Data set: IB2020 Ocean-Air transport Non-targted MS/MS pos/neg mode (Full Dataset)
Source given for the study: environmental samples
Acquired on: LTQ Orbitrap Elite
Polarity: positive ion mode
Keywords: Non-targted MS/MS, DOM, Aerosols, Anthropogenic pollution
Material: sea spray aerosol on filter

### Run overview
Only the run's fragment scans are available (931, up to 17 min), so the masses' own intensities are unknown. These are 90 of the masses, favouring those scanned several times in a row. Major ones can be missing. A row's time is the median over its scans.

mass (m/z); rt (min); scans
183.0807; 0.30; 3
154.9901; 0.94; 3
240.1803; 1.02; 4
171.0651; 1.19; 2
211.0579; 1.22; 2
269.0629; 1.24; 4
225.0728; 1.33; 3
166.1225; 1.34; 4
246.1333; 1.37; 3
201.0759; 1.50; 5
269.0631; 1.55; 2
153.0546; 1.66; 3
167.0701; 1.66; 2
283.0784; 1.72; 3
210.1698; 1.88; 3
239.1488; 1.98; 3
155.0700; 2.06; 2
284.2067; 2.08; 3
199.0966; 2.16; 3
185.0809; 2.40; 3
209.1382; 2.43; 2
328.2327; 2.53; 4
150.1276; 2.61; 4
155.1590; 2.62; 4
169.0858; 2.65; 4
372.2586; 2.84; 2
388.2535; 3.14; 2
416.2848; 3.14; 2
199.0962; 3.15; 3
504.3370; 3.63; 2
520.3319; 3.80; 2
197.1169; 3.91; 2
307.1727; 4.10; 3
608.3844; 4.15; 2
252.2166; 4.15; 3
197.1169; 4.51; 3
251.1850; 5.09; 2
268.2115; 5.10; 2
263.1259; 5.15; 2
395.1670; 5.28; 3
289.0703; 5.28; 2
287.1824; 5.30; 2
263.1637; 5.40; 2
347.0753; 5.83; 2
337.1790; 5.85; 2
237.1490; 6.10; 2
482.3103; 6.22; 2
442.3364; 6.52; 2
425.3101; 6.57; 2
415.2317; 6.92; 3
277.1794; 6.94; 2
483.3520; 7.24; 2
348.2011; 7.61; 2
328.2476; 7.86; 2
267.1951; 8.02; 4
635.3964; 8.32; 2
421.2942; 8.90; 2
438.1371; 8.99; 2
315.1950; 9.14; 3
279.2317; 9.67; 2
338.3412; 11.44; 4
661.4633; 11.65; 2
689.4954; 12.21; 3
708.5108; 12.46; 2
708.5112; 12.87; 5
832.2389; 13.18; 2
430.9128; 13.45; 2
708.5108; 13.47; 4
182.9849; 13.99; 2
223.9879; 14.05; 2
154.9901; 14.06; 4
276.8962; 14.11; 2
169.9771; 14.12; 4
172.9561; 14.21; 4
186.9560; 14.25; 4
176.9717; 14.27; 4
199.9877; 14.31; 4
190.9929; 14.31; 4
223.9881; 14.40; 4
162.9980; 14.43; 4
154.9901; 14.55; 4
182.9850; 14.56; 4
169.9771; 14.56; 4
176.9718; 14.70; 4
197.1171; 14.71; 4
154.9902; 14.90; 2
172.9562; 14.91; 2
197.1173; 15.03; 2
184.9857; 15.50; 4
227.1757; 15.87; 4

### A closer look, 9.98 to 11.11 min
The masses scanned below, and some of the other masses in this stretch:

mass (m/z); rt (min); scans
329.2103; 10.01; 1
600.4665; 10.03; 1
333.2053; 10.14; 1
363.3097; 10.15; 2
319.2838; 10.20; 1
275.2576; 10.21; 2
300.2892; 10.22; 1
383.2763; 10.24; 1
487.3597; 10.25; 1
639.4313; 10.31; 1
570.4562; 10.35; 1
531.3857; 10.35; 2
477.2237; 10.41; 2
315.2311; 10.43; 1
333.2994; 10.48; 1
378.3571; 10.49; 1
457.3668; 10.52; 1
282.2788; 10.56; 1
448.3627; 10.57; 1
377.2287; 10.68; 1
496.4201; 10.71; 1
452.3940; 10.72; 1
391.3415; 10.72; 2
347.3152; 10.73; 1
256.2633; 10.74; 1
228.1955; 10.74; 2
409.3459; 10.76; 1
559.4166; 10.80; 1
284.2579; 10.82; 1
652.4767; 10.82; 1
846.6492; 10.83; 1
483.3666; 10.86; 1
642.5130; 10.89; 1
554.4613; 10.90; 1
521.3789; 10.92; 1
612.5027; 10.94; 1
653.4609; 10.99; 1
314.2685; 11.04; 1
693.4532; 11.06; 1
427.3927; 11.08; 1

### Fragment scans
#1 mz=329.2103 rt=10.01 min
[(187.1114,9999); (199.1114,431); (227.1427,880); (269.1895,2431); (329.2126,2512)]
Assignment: Composition C21H29O3+; not identified further. Estimated probability 1.00. Class: Prenol lipids.
Assigned peaks:
m/z 329.2126 C21H29O3+ precursor
m/z 269.1895 C19H25O+
m/z 227.1427 C16H19O+
m/z 199.1114 C14H15O+
m/z 187.1114 C13H15O+

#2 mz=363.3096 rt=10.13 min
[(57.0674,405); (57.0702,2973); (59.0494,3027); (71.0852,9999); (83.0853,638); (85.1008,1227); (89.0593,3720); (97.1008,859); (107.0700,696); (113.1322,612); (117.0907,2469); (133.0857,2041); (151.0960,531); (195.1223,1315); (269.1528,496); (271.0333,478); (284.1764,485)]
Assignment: Likely formula C20H42O5 ([M+H]+, ion C20H43O5+). Estimated probability 0.95.
Assigned peaks:
m/z 195.1223 C8H19O5+
m/z 151.0960 C6H15O4+
m/z 117.0907 C6H13O2+
m/z 113.1322 C8H17+
m/z 107.0700 C4H11O3+
m/z 97.1008 C7H13+
m/z 85.1008 C6H13+
m/z 83.0853 C6H11+
m/z 71.0852 C5H11+
m/z 59.0494 C3H7O+
m/z 57.0702 C4H9+
Candidates for C20H42O5 [M+H]+, with the chance of each:
CCCCC(CC)COCC(C)OCC(C)OCC(C)OCC(C)O: 17%
CCCCCCCCOCC(C)OCC(C)OCC(C)OCC(C)O: 14%
3,6,9,12-Tetraoxatetracosan-1-ol, CCCCCCCCCCCCOCCOCCOCCOCCO: 7%
2-[2-[2-(2-octoxypropoxy)propoxy]propoxy]propan-1-ol, CCCCCCCCOC(C)COC(C)COC(C)COC(C)CO: 4%
CCCCC(CC)COC(C)COC(C)COC(C)COC(C)CO: 3%
not listed: 55%

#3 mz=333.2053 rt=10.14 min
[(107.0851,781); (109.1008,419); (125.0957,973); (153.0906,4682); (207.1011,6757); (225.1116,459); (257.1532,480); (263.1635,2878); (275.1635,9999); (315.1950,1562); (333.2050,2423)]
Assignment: Composition C20H29O4+; not identified further. Estimated probability 1.00. Class: Benzopyrans.
Assigned peaks:
m/z 333.2050 C20H29O4+ precursor
m/z 315.1950 C20H27O3+
m/z 275.1635 C17H23O3+
m/z 263.1635 C16H23O3+
m/z 257.1532 C17H21O2+
m/z 225.1116 C12H17O4+
m/z 207.1011 C12H15O3+
m/z 153.0906 C9H13O2+
m/z 125.0957 C8H13O+
m/z 109.1008 C8H13+
m/z 107.0851 C8H11+

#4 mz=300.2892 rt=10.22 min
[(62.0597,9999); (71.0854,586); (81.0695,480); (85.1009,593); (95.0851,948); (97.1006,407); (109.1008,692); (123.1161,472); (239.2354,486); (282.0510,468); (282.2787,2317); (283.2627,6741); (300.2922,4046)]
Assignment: Putatively Palmitoylethanolamide (C18H37NO2, [M+H]+): CCCCCCCCCCCCCCCC(=O)NCCO Chain, branch and double-bond positions are not determined.
Assigned peaks:
m/z 300.2922 C18H38NO2+ precursor
m/z 283.2627 C18H35O2+
m/z 282.2787 C18H36NO+
m/z 123.1161 C9H15+
m/z 109.1008 C8H13+
m/z 97.1006 C7H13+
m/z 95.0851 C7H11+
m/z 85.1009 C6H13+
m/z 81.0695 C6H9+
m/z 71.0854 C5H11+
m/z 62.0597 C2H8NO+

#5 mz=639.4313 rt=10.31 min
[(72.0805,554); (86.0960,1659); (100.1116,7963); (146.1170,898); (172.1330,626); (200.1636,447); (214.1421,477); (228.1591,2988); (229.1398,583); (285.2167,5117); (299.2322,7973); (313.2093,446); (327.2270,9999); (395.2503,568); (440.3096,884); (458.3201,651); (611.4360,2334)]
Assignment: Likely formula C33H58N4O8 ([M+H]+, ion C33H59N4O8+). Estimated probability 0.98. Class: Peptidomimetics.
Assigned peaks:
m/z 611.4360 C32H59N4O7+
m/z 458.3201 C23H44N3O6+
m/z 327.2270 C17H31N2O4+
m/z 299.2322 C16H31N2O3+
m/z 285.2167 C15H29N2O3+
m/z 228.1591 C12H22NO3+
m/z 200.1636 C11H22NO2+
m/z 172.1330 C9H18NO2+
m/z 146.1170 C7H16NO2+
m/z 100.1116 C6H14N+
m/z 86.0960 C5H12N+
m/z 72.0805 C4H10N+

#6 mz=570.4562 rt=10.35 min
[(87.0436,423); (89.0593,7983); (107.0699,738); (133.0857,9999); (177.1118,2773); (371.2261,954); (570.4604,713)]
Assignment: Likely formula C29H60O9 ([M+NH4]+, ion C29H64NO9+). Estimated probability 0.95. Class: Organooxygen compounds.
Assigned peaks:
m/z 570.4604 C29H64NO9+ precursor
m/z 371.2261 C16H35O9+
m/z 177.1118 C8H17O4+
m/z 133.0857 C6H13O3+
m/z 107.0699 C4H11O3+
m/z 89.0593 C4H9O2+
m/z 87.0436 C4H7O2+
Candidates for C29H60O9 [M+NH4]+, with the chance of each:
CCCCCCCCCCCC(C)OCCOCCOCCOCCOCCOCCOCCOCCO: 26%
CCCCCCCCCCCCCOCCOCCOCCOCCOCCOCCOCCOCCO: 14%
CCCCCCCCCCC(CC)OCCOCCOCCOCCOCCOCCOCCOCCO (in silico): 4%
CCCCCCC(CCCCCC)OCCOCCOCCOCCOCCOCCOCCOCCO (in silico): 3%
not listed: 53%

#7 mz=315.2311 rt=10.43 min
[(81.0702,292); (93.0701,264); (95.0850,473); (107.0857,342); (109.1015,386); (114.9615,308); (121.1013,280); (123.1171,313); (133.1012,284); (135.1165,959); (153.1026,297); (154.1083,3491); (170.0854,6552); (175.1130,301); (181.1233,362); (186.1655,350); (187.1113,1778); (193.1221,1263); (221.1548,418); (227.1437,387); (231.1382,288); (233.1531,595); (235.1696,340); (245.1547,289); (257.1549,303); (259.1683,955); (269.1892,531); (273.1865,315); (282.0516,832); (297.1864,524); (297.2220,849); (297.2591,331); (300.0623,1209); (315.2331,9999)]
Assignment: Ion formula probably C21H31O2+.

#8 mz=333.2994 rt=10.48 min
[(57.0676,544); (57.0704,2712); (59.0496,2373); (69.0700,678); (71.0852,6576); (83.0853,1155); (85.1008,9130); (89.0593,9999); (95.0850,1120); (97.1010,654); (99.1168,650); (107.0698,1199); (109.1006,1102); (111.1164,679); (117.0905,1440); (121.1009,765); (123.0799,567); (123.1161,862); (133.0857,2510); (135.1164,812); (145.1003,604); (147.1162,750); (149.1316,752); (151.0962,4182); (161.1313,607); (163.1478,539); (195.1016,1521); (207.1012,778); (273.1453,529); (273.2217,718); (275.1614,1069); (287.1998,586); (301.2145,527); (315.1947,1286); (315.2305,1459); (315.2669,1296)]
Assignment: Likely formula C19H40O4 ([M+H]+, ion C19H41O4+). Estimated probability 0.98. Class: Organooxygen compounds.
Assigned peaks:
m/z 163.1478 C12H19+
m/z 161.1313 C12H17+
m/z 151.0962 C6H15O4+
m/z 149.1316 C11H17+
m/z 147.1162 C11H15+
m/z 135.1164 C10H15+
m/z 123.1161 C9H15+
m/z 123.0799 C8H11O+
m/z 121.1009 C9H13+
m/z 117.0905 C6H13O2+
m/z 111.1164 C8H15+
m/z 109.1006 C8H13+
m/z 107.0698 C4H11O3+
m/z 99.1168 C7H15+
m/z 97.1010 C7H13+
m/z 95.0850 C7H11+
m/z 85.1008 C6H13+
m/z 83.0853 C6H11+
m/z 71.0852 C5H11+
m/z 69.0700 C5H9+
m/z 59.0496 C3H7O+
m/z 57.0704 C4H9+
Candidates for C19H40O4 [M+H]+, with the chance of each:
2-[2-(2-tridecoxyethoxy)ethoxy]ethanol, CCCCCCCCCCCCCOCCOCCOCCO: 44%
2-[2-[2-(11-methyldodecoxy)ethoxy]ethoxy]ethanol, CC(C)CCCCCCCCCCOCCOCCOCCO: 3%
not listed: 53%

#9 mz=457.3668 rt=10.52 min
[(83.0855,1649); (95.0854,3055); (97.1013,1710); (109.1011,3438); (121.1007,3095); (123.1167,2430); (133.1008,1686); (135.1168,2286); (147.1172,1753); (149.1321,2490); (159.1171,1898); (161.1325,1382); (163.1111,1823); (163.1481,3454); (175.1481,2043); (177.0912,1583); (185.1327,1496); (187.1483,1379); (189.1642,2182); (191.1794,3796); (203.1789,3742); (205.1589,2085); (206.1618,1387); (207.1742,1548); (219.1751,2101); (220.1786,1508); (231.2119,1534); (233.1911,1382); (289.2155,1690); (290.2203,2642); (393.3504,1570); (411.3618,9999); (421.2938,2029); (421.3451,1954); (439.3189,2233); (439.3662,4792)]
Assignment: Likely formula C30H48O3 ([M+H]+, ion C30H49O3+). Estimated probability 1.00. Class: Prenol lipids.
Assigned peaks:
m/z 421.3451 C30H45O+
m/z 411.3618 C29H47O+
m/z 393.3504 C29H45+
m/z 289.2155 C19H29O2+
m/z 207.1742 C14H23O+
m/z 205.1589 C14H21O+
m/z 203.1789 C15H23+
m/z 191.1794 C14H23+
m/z 189.1642 C14H21+
m/z 187.1483 C14H19+
m/z 185.1327 C14H17+
m/z 177.0912 C11H13O2+
m/z 175.1481 C13H19+
m/z 163.1481 C12H19+
m/z 163.1111 C11H15O+
m/z 161.1325 C12H17+
m/z 159.1171 C12H15+
m/z 149.1321 C11H17+
m/z 147.1172 C11H15+
m/z 135.1168 C10H15+
m/z 133.1008 C10H13+
m/z 123.1167 C9H15+
m/z 121.1007 C9H13+
m/z 109.1011 C8H13+
m/z 97.1013 C7H13+
m/z 95.0854 C7H11+
m/z 83.0855 C6H11+
Candidates for C30H48O3 [M+H]+, with the chance of each:
Betulinic Acid, C=C(C)C1CCC2(C(=O)O)CCC3(C)C(CCC4C5(C)CCC(O)C(C)(C)C5CCC43C)C12: 26%
CC1CCC2(C)CCC3(C(=O)O)C(=CCC4C5(C)CCC(O)C(C)(C)C5CCC43C)C2C1C: 12%
Ursolic acid, CC1CCC2(C(=O)O)CCC3(C)C(=CCC4C5(C)CCC(O)C(C)(C)C5CCC43C)C2C1C: 11%
Oleanolic acid, CC1(C)CCC2(C(=O)O)CCC3(C)C(=CCC4C5(C)CCC(O)C(C)(C)C5CCC43C)C2C1: 8%
Beta-Peltoboykinolic Acid, CC1(C)CCC2(C)CCC3(C(=O)O)C(=CCC4C5(C)CCC(O)C(C)(C)C5CCC43C)C2C1: 6%
not listed: 37%

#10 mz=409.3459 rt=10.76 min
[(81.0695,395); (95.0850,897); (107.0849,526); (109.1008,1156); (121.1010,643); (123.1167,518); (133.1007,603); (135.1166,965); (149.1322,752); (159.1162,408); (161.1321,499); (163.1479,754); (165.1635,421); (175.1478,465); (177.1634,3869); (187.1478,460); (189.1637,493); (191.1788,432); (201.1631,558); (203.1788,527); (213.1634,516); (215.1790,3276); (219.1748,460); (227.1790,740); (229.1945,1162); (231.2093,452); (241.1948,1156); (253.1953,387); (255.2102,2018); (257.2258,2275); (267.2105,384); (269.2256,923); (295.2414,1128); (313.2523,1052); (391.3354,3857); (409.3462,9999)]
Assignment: Composition C29H45O+; not identified further. Estimated probability 0.99.
Assigned peaks:
m/z 409.3462 C29H45O+ precursor
m/z 391.3354 C29H43+
m/z 313.2523 C22H33O+
m/z 295.2414 C22H31+
m/z 269.2256 C20H29+
m/z 267.2105 C20H27+
m/z 257.2258 C19H29+
m/z 255.2102 C19H27+
m/z 253.1953 C19H25+
m/z 241.1948 C18H25+
m/z 231.2093 C17H27+
m/z 229.1945 C17H25+
m/z 227.1790 C17H23+
m/z 219.1748 C15H23O+
m/z 215.1790 C16H23+
m/z 213.1634 C16H21+
m/z 203.1788 C15H23+
m/z 201.1631 C15H21+
m/z 191.1788 C14H23+
m/z 189.1637 C14H21+
m/z 187.1478 C14H19+
m/z 177.1634 C13H21+
m/z 175.1478 C13H19+
m/z 165.1635 C12H21+
m/z 163.1479 C12H19+
m/z 161.1321 C12H17+
m/z 159.1162 C12H15+
m/z 149.1322 C11H17+
m/z 135.1166 C10H15+
m/z 133.1007 C10H13+
m/z 123.1167 C9H15+
m/z 121.1010 C9H13+
m/z 109.1008 C8H13+
m/z 107.0849 C8H11+
m/z 95.0850 C7H11+
m/z 81.0695 C6H9+

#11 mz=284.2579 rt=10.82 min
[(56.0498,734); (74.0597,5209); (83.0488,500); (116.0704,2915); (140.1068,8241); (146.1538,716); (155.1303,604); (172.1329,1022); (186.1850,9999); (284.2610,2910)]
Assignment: Likely formula C17H33NO2 ([M+H]+, ion C17H34NO2+). Estimated probability 0.77.
Assigned peaks:
m/z 284.2610 C17H34NO2+ precursor
m/z 186.1850 C11H24NO+
m/z 172.1329 C9H18NO2+
m/z 146.1538 C8H20NO+
m/z 140.1068 C8H14NO+
m/z 116.0704 C5H10NO2+
m/z 83.0488 C5H7O+
m/z 74.0597 C3H8NO+
m/z 56.0498 C3H6N+
Candidates for C17H33NO2 [M+H]+, with the chance of each:
2,2,6,6-tetramethyl-1-octoxypiperidin-4-one, CCCCCCCCON1C(C)(C)CC(=O)CC1(C)C: 45%
2,2,6,6-tetramethyl-1-octan-2-yloxypiperidin-4-one, CCCCCCC(C)ON1C(C)(C)CC(=O)CC1(C)C: 3%
not listed: 52%

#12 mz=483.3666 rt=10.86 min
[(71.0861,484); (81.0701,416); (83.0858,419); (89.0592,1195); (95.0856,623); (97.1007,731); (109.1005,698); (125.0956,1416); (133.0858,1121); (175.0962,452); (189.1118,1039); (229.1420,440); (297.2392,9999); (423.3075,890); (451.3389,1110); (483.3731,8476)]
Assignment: Fragments with one fitting formula: 133.0858 C6H13O3+, 125.0956 C8H13O+, 97.1007 C7H13+, 95.0856 C7H11+, 89.0592 C4H9O2+.

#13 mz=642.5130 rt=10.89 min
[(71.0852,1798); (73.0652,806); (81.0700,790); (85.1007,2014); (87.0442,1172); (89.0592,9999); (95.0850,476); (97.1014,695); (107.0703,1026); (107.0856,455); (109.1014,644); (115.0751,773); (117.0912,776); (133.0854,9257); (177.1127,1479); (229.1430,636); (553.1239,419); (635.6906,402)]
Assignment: Likely formula C33H68O10 ([M+NH4]+, ion C33H72NO10+). Estimated probability 0.93.
Assigned peaks:
m/z 229.1430 C12H21O4+
m/z 177.1127 C8H17O4+
m/z 133.0854 C6H13O3+
m/z 117.0912 C6H13O2+
m/z 115.0751 C6H11O2+
m/z 109.1014 C8H13+
m/z 107.0856 C8H11+
m/z 107.0703 C4H11O3+
m/z 97.1014 C7H13+
m/z 95.0850 C7H11+
m/z 89.0592 C4H9O2+
m/z 87.0442 C4H7O2+
m/z 85.1007 C6H13+
m/z 81.0700 C6H9+
m/z 73.0652 C4H9O+
m/z 71.0852 C5H11+
Candidates for C33H68O10 [M+NH4]+, with the chance of each:
CCCCCCCCCCCCCCCOCCOCCOCCOCCOCCOCCOCCOCCOCCO: 51%
not listed: 49%

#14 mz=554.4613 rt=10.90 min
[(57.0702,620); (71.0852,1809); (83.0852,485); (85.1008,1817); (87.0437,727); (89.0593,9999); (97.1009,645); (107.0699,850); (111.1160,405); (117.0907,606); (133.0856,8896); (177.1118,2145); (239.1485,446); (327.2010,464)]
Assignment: Likely formula C29H60O8 ([M+NH4]+, ion C29H64NO8+). Estimated probability 0.97.
Assigned peaks:
m/z 327.2010 C14H31O8+
m/z 239.1485 C10H23O6+
m/z 117.0907 C6H13O2+
m/z 111.1160 C8H15+
m/z 107.0699 C4H11O3+
m/z 97.1009 C7H13+
m/z 87.0437 C4H7O2+
m/z 85.1008 C6H13+
m/z 83.0852 C6H11+
m/z 71.0852 C5H11+
m/z 57.0702 C4H9+
Candidates for C29H60O8 [M+NH4]+, with the chance of each:
CCCCCCCCCCCCCCCOCCOCCOCCOCCOCCOCCOCCO: 48%
not listed: 52%

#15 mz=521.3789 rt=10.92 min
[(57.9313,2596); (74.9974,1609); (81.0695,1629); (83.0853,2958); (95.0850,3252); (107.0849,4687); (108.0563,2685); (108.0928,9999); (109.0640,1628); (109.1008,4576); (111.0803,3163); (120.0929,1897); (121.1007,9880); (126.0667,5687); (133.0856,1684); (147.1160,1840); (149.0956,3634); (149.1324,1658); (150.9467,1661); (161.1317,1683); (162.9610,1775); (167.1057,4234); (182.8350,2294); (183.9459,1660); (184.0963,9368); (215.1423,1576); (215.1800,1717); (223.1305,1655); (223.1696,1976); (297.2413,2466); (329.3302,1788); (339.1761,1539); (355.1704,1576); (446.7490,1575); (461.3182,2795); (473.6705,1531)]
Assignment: Fragments with one fitting formula: 161.1317 C12H17+, 149.1324 C11H17+, 149.0956 C10H13O+, 133.0856 C6H13O3+, 121.1007 C9H13+, 111.0803 C7H11O+, 109.1008 C8H13+, 107.0849 C8H11+, 95.0850 C7H11+, 83.0853 C6H11+, 81.0695 C6H9+. Ranked ion formulas (unconfirmed): C26H53N2O8+ 0.30.

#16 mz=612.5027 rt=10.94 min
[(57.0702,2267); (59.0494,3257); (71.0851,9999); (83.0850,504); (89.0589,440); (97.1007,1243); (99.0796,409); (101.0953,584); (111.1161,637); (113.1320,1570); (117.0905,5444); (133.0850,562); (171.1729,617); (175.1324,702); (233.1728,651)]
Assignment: Likely formula C32H66O9 ([M+NH4]+, ion C32H70NO9+). Estimated probability 0.96.
Assigned peaks:
m/z 175.1324 C9H19O3+
m/z 117.0905 C6H13O2+
m/z 113.1320 C8H17+
m/z 111.1161 C8H15+
m/z 101.0953 C6H13O+
m/z 99.0796 C6H11O+
m/z 97.1007 C7H13+
m/z 83.0850 C6H11+
m/z 71.0851 C5H11+
m/z 59.0494 C3H7O+
m/z 57.0702 C4H9+
Candidates for C32H66O9 [M+NH4]+, with the chance of each:
CCCCCCCCOCC(C)OCC(C)OCC(C)OCC(C)OCC(C)OCC(C)OCC(C)OCC(C)O (in silico): 11%
CCCCC(CC)COCC(C)OCC(C)OCC(C)OCC(C)OCC(C)OCC(C)OCC(C)OCC(C)O (in silico): 5%
not listed: 84%

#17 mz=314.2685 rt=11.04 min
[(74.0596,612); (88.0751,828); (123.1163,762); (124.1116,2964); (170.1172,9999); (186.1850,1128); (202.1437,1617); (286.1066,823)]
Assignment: Composition C18H36NO3+; not identified further. Estimated probability 0.99.
Assigned peaks:
m/z 202.1437 C10H20NO3+
m/z 186.1850 C11H24NO+
m/z 170.1172 C9H16NO2+
m/z 124.1116 C8H14N+
m/z 123.1163 C9H15+
m/z 88.0751 C4H10NO+
m/z 74.0596 C3H8NO+

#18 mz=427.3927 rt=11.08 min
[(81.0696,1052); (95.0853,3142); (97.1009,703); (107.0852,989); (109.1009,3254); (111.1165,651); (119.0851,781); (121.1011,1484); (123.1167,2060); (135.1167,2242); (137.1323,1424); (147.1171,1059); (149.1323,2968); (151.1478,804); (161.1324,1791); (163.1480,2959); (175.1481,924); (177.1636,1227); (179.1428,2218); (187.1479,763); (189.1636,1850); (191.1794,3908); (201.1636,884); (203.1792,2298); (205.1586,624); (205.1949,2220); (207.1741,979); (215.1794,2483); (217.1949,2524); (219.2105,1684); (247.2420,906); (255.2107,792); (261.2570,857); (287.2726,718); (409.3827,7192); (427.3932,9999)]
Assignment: Likely formula C30H50O ([M+H]+, ion C30H51O+). Estimated probability 0.85.
Assigned peaks:
m/z 427.3932 C30H51O+ precursor
m/z 409.3827 C30H49+
m/z 287.2726 C21H35+
m/z 261.2570 C19H33+
m/z 255.2107 C19H27+
m/z 247.2420 C18H31+
m/z 219.2105 C16H27+
m/z 217.1949 C16H25+
m/z 215.1794 C16H23+
m/z 207.1741 C14H23O+
m/z 205.1949 C15H25+
m/z 205.1586 C14H21O+
m/z 203.1792 C15H23+
m/z 201.1636 C15H21+
m/z 191.1794 C14H23+
m/z 189.1636 C14H21+
m/z 187.1479 C14H19+
m/z 179.1428 C12H19O+
m/z 177.1636 C13H21+
m/z 175.1481 C13H19+
m/z 163.1480 C12H19+
m/z 161.1324 C12H17+
m/z 151.1478 C11H19+
m/z 149.1323 C11H17+
m/z 147.1171 C11H15+
m/z 137.1323 C10H17+
m/z 135.1167 C10H15+
m/z 123.1167 C9H15+
m/z 121.1011 C9H13+
m/z 119.0851 C9H11+
m/z 111.1165 C8H15+
m/z 109.1009 C8H13+
m/z 107.0852 C8H11+
m/z 97.1009 C7H13+
m/z 95.0853 C7H11+
m/z 81.0696 C6H9+

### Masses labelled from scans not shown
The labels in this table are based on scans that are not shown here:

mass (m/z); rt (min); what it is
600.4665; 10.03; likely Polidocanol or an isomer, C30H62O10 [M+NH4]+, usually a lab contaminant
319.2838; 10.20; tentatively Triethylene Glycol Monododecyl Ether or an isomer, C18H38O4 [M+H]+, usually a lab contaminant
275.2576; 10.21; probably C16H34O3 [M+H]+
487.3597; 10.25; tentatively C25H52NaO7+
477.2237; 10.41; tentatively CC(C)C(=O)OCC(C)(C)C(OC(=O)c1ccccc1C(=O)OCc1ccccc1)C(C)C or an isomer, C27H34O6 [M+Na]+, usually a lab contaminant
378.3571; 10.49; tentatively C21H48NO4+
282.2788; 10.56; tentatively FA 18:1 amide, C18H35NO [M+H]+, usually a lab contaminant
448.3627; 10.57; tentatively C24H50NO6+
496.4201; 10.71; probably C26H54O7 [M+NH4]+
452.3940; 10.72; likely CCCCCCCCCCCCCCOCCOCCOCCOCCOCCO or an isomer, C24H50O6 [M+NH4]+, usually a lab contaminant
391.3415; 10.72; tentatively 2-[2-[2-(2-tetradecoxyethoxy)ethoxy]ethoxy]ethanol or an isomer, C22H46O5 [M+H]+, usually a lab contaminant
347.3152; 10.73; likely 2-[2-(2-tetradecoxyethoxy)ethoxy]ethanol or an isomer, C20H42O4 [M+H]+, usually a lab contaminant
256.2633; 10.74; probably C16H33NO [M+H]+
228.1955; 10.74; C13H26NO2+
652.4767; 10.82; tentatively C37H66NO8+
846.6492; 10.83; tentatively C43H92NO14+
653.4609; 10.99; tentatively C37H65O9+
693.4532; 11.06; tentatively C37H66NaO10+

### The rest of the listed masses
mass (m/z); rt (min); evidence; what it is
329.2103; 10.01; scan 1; C21H29O3+
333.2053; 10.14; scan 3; C20H29O4+
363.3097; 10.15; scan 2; probably C20H42O5 [M+H]+
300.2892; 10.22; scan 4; putatively Palmitoylethanolamide or an isomer, C18H37NO2 [M+H]+
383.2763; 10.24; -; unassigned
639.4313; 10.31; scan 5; probably C33H58N4O8 [M+H]+
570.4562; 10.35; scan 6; probably C29H60O9 [M+NH4]+
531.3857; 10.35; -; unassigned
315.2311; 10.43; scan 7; tentatively C21H31O2+
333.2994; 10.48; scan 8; probably C19H40O4 [M+H]+
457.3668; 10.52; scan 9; probably C30H48O3 [M+H]+
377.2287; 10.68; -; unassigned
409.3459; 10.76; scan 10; C29H45O+
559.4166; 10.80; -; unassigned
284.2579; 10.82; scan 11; probably C17H33NO2 [M+H]+
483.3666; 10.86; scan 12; unassigned
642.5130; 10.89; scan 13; probably C33H68O10 [M+NH4]+
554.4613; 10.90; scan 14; probably C29H60O8 [M+NH4]+
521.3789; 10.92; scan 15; unassigned
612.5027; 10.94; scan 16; probably C32H66O9 [M+NH4]+
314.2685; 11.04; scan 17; C18H36NO3+
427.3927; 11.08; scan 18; probably C30H50O [M+H]+